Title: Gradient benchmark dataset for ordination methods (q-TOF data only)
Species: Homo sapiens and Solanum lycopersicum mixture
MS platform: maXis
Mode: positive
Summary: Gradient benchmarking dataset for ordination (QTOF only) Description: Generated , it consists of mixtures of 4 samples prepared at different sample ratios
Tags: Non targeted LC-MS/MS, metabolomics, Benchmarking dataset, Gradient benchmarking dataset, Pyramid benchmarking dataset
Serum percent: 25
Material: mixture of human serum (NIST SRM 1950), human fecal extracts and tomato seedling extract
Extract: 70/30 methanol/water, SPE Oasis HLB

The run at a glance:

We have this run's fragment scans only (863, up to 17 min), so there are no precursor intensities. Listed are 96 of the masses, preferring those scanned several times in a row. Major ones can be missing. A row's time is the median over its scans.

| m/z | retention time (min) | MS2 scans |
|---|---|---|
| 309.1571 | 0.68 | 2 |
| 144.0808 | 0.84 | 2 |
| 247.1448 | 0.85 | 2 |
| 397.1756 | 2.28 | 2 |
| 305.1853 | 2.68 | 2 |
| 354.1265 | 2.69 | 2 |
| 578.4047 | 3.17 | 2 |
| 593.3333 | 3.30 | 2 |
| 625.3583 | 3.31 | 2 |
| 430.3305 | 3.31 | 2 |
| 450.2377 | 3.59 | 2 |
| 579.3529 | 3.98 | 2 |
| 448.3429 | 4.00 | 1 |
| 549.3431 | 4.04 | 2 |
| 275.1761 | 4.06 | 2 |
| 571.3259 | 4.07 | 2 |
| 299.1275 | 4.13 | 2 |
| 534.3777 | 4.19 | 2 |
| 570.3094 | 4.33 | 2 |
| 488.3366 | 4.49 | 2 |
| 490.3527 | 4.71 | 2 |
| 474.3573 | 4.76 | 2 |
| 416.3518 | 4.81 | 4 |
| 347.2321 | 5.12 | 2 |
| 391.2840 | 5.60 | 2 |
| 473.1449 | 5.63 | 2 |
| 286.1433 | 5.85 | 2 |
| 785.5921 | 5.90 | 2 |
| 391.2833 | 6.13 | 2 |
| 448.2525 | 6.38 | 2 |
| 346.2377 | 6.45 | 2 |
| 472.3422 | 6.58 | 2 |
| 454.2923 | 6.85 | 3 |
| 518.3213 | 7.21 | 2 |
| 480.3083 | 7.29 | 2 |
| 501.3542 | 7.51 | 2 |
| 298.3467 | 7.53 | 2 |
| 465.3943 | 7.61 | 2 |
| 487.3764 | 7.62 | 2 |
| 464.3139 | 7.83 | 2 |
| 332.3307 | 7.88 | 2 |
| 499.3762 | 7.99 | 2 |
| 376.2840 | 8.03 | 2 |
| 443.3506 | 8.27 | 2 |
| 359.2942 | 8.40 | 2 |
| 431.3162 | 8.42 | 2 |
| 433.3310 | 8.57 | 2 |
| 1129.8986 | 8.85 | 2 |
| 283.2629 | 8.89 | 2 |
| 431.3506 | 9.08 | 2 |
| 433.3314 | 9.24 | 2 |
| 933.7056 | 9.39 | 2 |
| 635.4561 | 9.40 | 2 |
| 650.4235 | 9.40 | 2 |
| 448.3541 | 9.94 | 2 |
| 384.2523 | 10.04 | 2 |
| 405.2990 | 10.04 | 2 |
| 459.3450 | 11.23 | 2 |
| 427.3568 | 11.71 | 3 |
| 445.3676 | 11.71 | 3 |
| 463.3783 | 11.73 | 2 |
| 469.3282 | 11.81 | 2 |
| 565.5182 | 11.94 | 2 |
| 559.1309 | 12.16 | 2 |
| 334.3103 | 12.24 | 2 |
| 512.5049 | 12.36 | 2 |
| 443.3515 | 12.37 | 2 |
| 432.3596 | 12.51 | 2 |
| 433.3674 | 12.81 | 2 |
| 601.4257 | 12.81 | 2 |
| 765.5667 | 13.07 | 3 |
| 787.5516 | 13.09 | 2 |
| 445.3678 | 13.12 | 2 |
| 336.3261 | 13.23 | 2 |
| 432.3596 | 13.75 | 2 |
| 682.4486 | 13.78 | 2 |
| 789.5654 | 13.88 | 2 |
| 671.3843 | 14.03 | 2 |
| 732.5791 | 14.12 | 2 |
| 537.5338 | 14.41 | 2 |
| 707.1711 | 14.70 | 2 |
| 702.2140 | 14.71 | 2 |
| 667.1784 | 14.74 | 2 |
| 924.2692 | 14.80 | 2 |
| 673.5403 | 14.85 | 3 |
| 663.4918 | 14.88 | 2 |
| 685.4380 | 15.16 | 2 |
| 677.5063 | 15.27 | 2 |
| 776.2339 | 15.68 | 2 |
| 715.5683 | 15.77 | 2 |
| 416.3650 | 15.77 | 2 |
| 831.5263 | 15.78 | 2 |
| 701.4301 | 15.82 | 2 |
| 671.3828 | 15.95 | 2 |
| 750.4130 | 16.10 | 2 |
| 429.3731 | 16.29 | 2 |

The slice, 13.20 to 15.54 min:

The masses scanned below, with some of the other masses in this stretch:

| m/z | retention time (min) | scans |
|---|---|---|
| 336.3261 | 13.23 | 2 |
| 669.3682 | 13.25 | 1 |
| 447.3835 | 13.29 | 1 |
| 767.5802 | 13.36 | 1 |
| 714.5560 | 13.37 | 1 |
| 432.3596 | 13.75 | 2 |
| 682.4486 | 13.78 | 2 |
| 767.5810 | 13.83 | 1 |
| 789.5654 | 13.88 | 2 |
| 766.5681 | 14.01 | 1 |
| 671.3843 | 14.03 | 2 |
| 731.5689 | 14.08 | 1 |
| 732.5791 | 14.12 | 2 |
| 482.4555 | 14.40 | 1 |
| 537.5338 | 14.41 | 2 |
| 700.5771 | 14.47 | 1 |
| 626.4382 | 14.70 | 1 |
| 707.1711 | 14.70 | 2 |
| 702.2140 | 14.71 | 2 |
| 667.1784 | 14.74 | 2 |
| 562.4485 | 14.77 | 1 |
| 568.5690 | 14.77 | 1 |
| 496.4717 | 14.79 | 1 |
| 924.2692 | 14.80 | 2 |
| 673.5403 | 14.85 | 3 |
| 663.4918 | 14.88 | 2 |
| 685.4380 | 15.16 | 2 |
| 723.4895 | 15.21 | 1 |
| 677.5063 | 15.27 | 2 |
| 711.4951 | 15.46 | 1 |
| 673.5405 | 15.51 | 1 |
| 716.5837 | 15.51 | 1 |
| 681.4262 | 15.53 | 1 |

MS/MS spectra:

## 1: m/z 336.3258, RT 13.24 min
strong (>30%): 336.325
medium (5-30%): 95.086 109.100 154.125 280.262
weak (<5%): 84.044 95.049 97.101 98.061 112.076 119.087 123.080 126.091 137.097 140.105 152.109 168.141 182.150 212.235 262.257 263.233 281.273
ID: Tentatively the lipid FA 18:2 amide of isobutylamine (C22H41NO, [M+H]+). A better scan would help confirm this. Confidence 0.69.
Peak formulas, by exact mass:
280.262 C18H34NO+
126.091 C7H12NO+
123.080 C8H11O+
112.076 C6H10NO+
109.100 C8H13+
97.101 C7H13+
95.086 C7H11+
95.049 C6H7O+
84.044 C4H6NO+

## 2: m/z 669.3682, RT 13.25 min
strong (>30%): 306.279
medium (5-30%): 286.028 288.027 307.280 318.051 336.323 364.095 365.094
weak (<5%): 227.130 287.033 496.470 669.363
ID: Best ion formula, uncertain: C38H54ClN2O6+. Confidence 0.65.
Possible structures for C38H53ClN2O6 [M+H]+ (probability):
CCCCCC=CCC=CCCCCCCCC(=O)NCCOCc1nc(C)c(C(=O)OC)c(-c2ccccc2Cl)c1C(=O)OCC (in silico), p=18%
not listed, p=82%
Peak formulas, by exact mass:
669.363 C38H54ClN2O6+ precursor
318.051 C16H13ClNO4+
306.279 C20H36NO+
227.130 C12H20ClN2+

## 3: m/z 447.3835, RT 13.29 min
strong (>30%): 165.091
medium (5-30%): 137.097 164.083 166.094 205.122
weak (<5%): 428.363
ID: [M+H]+ of C29H50O3; a weak lead is Cc1c(C)c2c(c(C)c1O)CCC(C)(CCCC(C)CC(O)CC(C)CCCC(C)C)O2 or something close to it. Confidence 0.52. Likely class: Prenol lipids.
Peak formulas, by exact mass:
205.122 C13H17O2+
165.091 C10H13O2+
164.083 C10H12O2+•

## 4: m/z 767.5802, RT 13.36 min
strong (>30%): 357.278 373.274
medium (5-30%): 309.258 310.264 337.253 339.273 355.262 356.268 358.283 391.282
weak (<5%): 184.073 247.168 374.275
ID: [M+H]+ of C48H78O7; a weak lead is CC(CCC(=O)OC1CCC2(C)C(C1)CC(O)C1C2CCC2(C)C(C(C)CCC(=O)O)CCC12)C1CCC2C3C(O)CC4CC(O)CCC4(C)C3CCC12C or something close to it. Confidence 0.52. Likely class: Steroids and steroid derivatives.
Possible structures for C48H78O7 [M+H]+ (probability):
CC(CCC(=O)OC1CCC2(C)C(CCC3C2CC(O)C2(C)C(C(C)CCC(=O)O)CCC32)C1)C1CCC2C3CCC4CC(O)CCC4(C)C3CC(O)C12C, p=10%
CC(CCC(=O)OC1CCC2(C)C(C1)CC(O)C1C2CCC2(C)C(C(C)CCC(=O)O)CCC12)C1CCC2C3C(O)CC4CC(O)CCC4(C)C3CCC12C, p=10%
CC(CCC(=O)O)C1CCC2C3C(O)CC4CC(OC(=O)CCC(C)C5CCC6C7CCC8CC(O)CCC8(C)C7CC(O)C56C)CCC4(C)C3CCC12C, p=4%
CC(CCC(=O)OC1CCC2(C)C(CCC3C2CC(O)C2(C)C(C(C)CCC(=O)O)CCC32)C1)C1CCC2C3C(O)CC4CC(O)CCC4(C)C3CCC12C, p=3%
not listed, p=73%
Peak formulas, by exact mass:
391.282 C24H39O4+
373.274 C24H37O3+
357.278 C24H37O2+
355.262 C24H35O2+
337.253 C24H33O+
309.258 C23H33+
247.168 C16H23O2+

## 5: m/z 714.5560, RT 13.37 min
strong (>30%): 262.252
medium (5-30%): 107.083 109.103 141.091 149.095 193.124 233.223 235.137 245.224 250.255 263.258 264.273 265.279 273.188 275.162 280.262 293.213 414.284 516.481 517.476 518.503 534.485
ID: Tentatively the lipid HexCer 34:2;O3 (C40H75NO9, [M+H]+). A better scan would help confirm this. Confidence 0.80.
Peak formulas, by exact mass:
534.485 C34H64NO3+
517.476 C38H61+
414.284 C22H40NO6+
280.262 C18H34NO+
262.252 C18H32N+
149.095 C10H13O+
141.091 C8H13O2+

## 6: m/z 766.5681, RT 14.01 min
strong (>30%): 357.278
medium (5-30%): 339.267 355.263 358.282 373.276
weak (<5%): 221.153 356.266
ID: [M+H]+ of C48H76O7; a weak lead is CC(CCC(=O)OC1CCC2(C)C(C1)CC(O)C1C2CCC2(C)C(C(C)CCC(=O)O)CCC12)C1CCC2C3C(=O)CC4CC(O)CCC4(C)C3CCC12C or something close to it. Confidence 0.51. Likely class: Steroids and steroid derivatives. The selected precursor is its M+1 isotope peak.

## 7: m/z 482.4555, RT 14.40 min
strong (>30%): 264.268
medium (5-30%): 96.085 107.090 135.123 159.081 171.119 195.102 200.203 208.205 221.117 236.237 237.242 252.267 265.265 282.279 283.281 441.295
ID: Lipid: Cer 18:1;O2/12:0 (C30H59NO3, [M+H]+).
Peak formulas, by exact mass:
282.279 C18H36NO+
264.268 C18H34N+
252.267 C17H34N+
236.237 C16H30N+
208.205 C14H26N+

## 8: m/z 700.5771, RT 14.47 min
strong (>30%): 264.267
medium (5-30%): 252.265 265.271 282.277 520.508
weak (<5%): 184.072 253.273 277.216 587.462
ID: Ion C40H78NO8+, likely [M+H]+ of C40H77NO8; structure open. Confidence 0.96. Likely class: Sphingolipids.
Peak formulas, by exact mass:
520.508 C34H66NO2+
282.277 C18H36NO+
277.216 C18H29O2+
264.267 C18H34N+

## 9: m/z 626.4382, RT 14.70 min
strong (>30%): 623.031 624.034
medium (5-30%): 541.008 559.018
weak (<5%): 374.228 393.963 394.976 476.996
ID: Best ion formula, uncertain: C33H65NNaO6S+. This ion alone may not settle the call. Much of the strong signal is not assigned to this ion.

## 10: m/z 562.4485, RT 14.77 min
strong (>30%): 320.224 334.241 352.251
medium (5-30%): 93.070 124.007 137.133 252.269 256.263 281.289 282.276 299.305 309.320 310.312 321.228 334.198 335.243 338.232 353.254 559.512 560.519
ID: Ion C31H64NO5S+, likely [M+H]+ of C31H63NO5S; structure open. Confidence 0.93. Likely class: Fatty Acyls.
Peak formulas, by exact mass:
352.251 C17H38NO4S+
334.241 C17H36NO3S+
320.224 C16H34NO3S+
310.312 C20H40NO+
256.263 C16H34NO+
252.269 C17H34N+
137.133 C10H17+
124.007 C2H6NO3S+
93.070 C7H9+

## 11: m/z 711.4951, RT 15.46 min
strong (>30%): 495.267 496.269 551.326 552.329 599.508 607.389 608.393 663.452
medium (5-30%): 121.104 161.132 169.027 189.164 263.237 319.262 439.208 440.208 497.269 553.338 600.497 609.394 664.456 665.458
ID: Best ion formula, uncertain: C42H72KO6+. This ion alone may not settle the call. Much of the strong signal is not assigned to this ion.

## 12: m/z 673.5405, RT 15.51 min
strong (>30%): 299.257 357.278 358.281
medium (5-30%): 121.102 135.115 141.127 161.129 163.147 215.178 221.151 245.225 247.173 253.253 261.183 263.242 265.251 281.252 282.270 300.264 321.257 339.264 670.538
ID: [M+H]+ of C42H72O6; a weak lead is CCCCCCCCC=CCCCCCCCC(=O)OC1CCC2(C)C(C1)CC(O)C1C2CC(O)C2(C)C(C(C)CCC(=O)O)CCC12 or something close to it. Confidence 0.57.
Peak formulas, by exact mass:
357.278 C24H37O2+
321.257 C24H33+
299.257 C18H35O3+
265.251 C18H33O+
261.183 C17H25O2+
253.253 C17H33O+
245.225 C18H29+
163.147 C12H19+
141.127 C9H17O+

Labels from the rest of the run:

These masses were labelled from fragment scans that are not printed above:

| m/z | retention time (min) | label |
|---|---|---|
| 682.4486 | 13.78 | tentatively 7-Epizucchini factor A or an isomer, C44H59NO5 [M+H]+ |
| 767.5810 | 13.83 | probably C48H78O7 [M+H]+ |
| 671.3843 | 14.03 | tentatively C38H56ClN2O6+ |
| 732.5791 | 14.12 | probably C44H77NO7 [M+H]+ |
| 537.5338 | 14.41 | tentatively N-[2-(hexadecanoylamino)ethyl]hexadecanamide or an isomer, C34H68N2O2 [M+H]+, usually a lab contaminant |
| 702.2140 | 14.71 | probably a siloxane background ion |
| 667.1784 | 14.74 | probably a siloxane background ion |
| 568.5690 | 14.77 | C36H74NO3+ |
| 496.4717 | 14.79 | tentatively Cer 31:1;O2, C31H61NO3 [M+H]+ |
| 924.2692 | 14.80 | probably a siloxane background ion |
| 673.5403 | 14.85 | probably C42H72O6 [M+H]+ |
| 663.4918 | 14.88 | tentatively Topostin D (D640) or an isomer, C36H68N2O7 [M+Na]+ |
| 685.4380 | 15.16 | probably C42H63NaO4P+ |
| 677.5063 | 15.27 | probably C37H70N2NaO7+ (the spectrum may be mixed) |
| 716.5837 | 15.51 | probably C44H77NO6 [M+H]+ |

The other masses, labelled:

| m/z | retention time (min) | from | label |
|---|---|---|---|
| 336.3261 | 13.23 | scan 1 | tentatively FA 18:2 amide of isobutylamine, C22H41NO [M+H]+ |
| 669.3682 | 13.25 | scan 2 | tentatively C38H54ClN2O6+ |
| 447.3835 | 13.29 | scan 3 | tentatively Cc1c(C)c2c(c(C)c1O)CCC(C)(CCCC(C)CC(O)CC(C)CCCC(C)C)O2 or an isomer, C29H50O3 [M+H]+ |
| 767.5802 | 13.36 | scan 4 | tentatively CC(CCC(=O)OC1CCC2(C)C(C1)CC(O)C1C2CCC2(C)C(C(C)CCC(=O)O)CCC12)C1CCC2C3C(O)CC4CC(O)CCC4(C)C3CCC12C or an isomer, C48H78O7 [M+H]+ |
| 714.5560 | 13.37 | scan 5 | tentatively HexCer 34:2;O3, C40H75NO9 [M+H]+ |
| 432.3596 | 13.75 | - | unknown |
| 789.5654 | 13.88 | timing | probably [M+Na]+ of the molecule that gives 767.5810 (C48H78O7) |
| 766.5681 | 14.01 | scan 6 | perhaps an isotope peak of C48H77O7+ |
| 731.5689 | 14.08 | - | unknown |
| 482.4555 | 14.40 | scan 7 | Cer 18:1;O2/12:0, C30H59NO3 [M+H]+ |
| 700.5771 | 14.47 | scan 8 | probably C40H77NO8 [M+H]+ |
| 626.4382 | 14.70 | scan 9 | tentatively C33H65NNaO6S+ (the spectrum may be mixed) |
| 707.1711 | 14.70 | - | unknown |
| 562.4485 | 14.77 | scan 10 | probably C31H63NO5S [M+H]+ |
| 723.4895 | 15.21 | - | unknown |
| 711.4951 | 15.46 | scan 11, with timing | probably [M+K]+ of the molecule that gives 673.5405 (C42H72O6) |
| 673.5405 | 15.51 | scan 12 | tentatively CCCCCCCCC=CCCCCCCCC(=O)OC1CCC2(C)C(C1)CC(O)C1C2CC(O)C2(C)C(C(C)CCC(=O)O)CCC12 or an isomer, C42H72O6 [M+H]+ |
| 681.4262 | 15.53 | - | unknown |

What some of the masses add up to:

- At 13.83 min, 2 masses probably come from one molecule, C48H78O7: 767.5810 [M+H]+ and 789.5654 [M+Na]+.
- At 15.51 min, 2 masses probably come from one molecule, tentatively CCCCCCCCC=CCCCCCCCC(=O)OC1CCC2(C)C(C1)CC(O)C1C2CC(O)C2(C)C(C(C)CCC(=O)O)CCC12 or an isomer (C42H72O6): 673.5405 [M+H]+ and 711.4951 [M+K]+.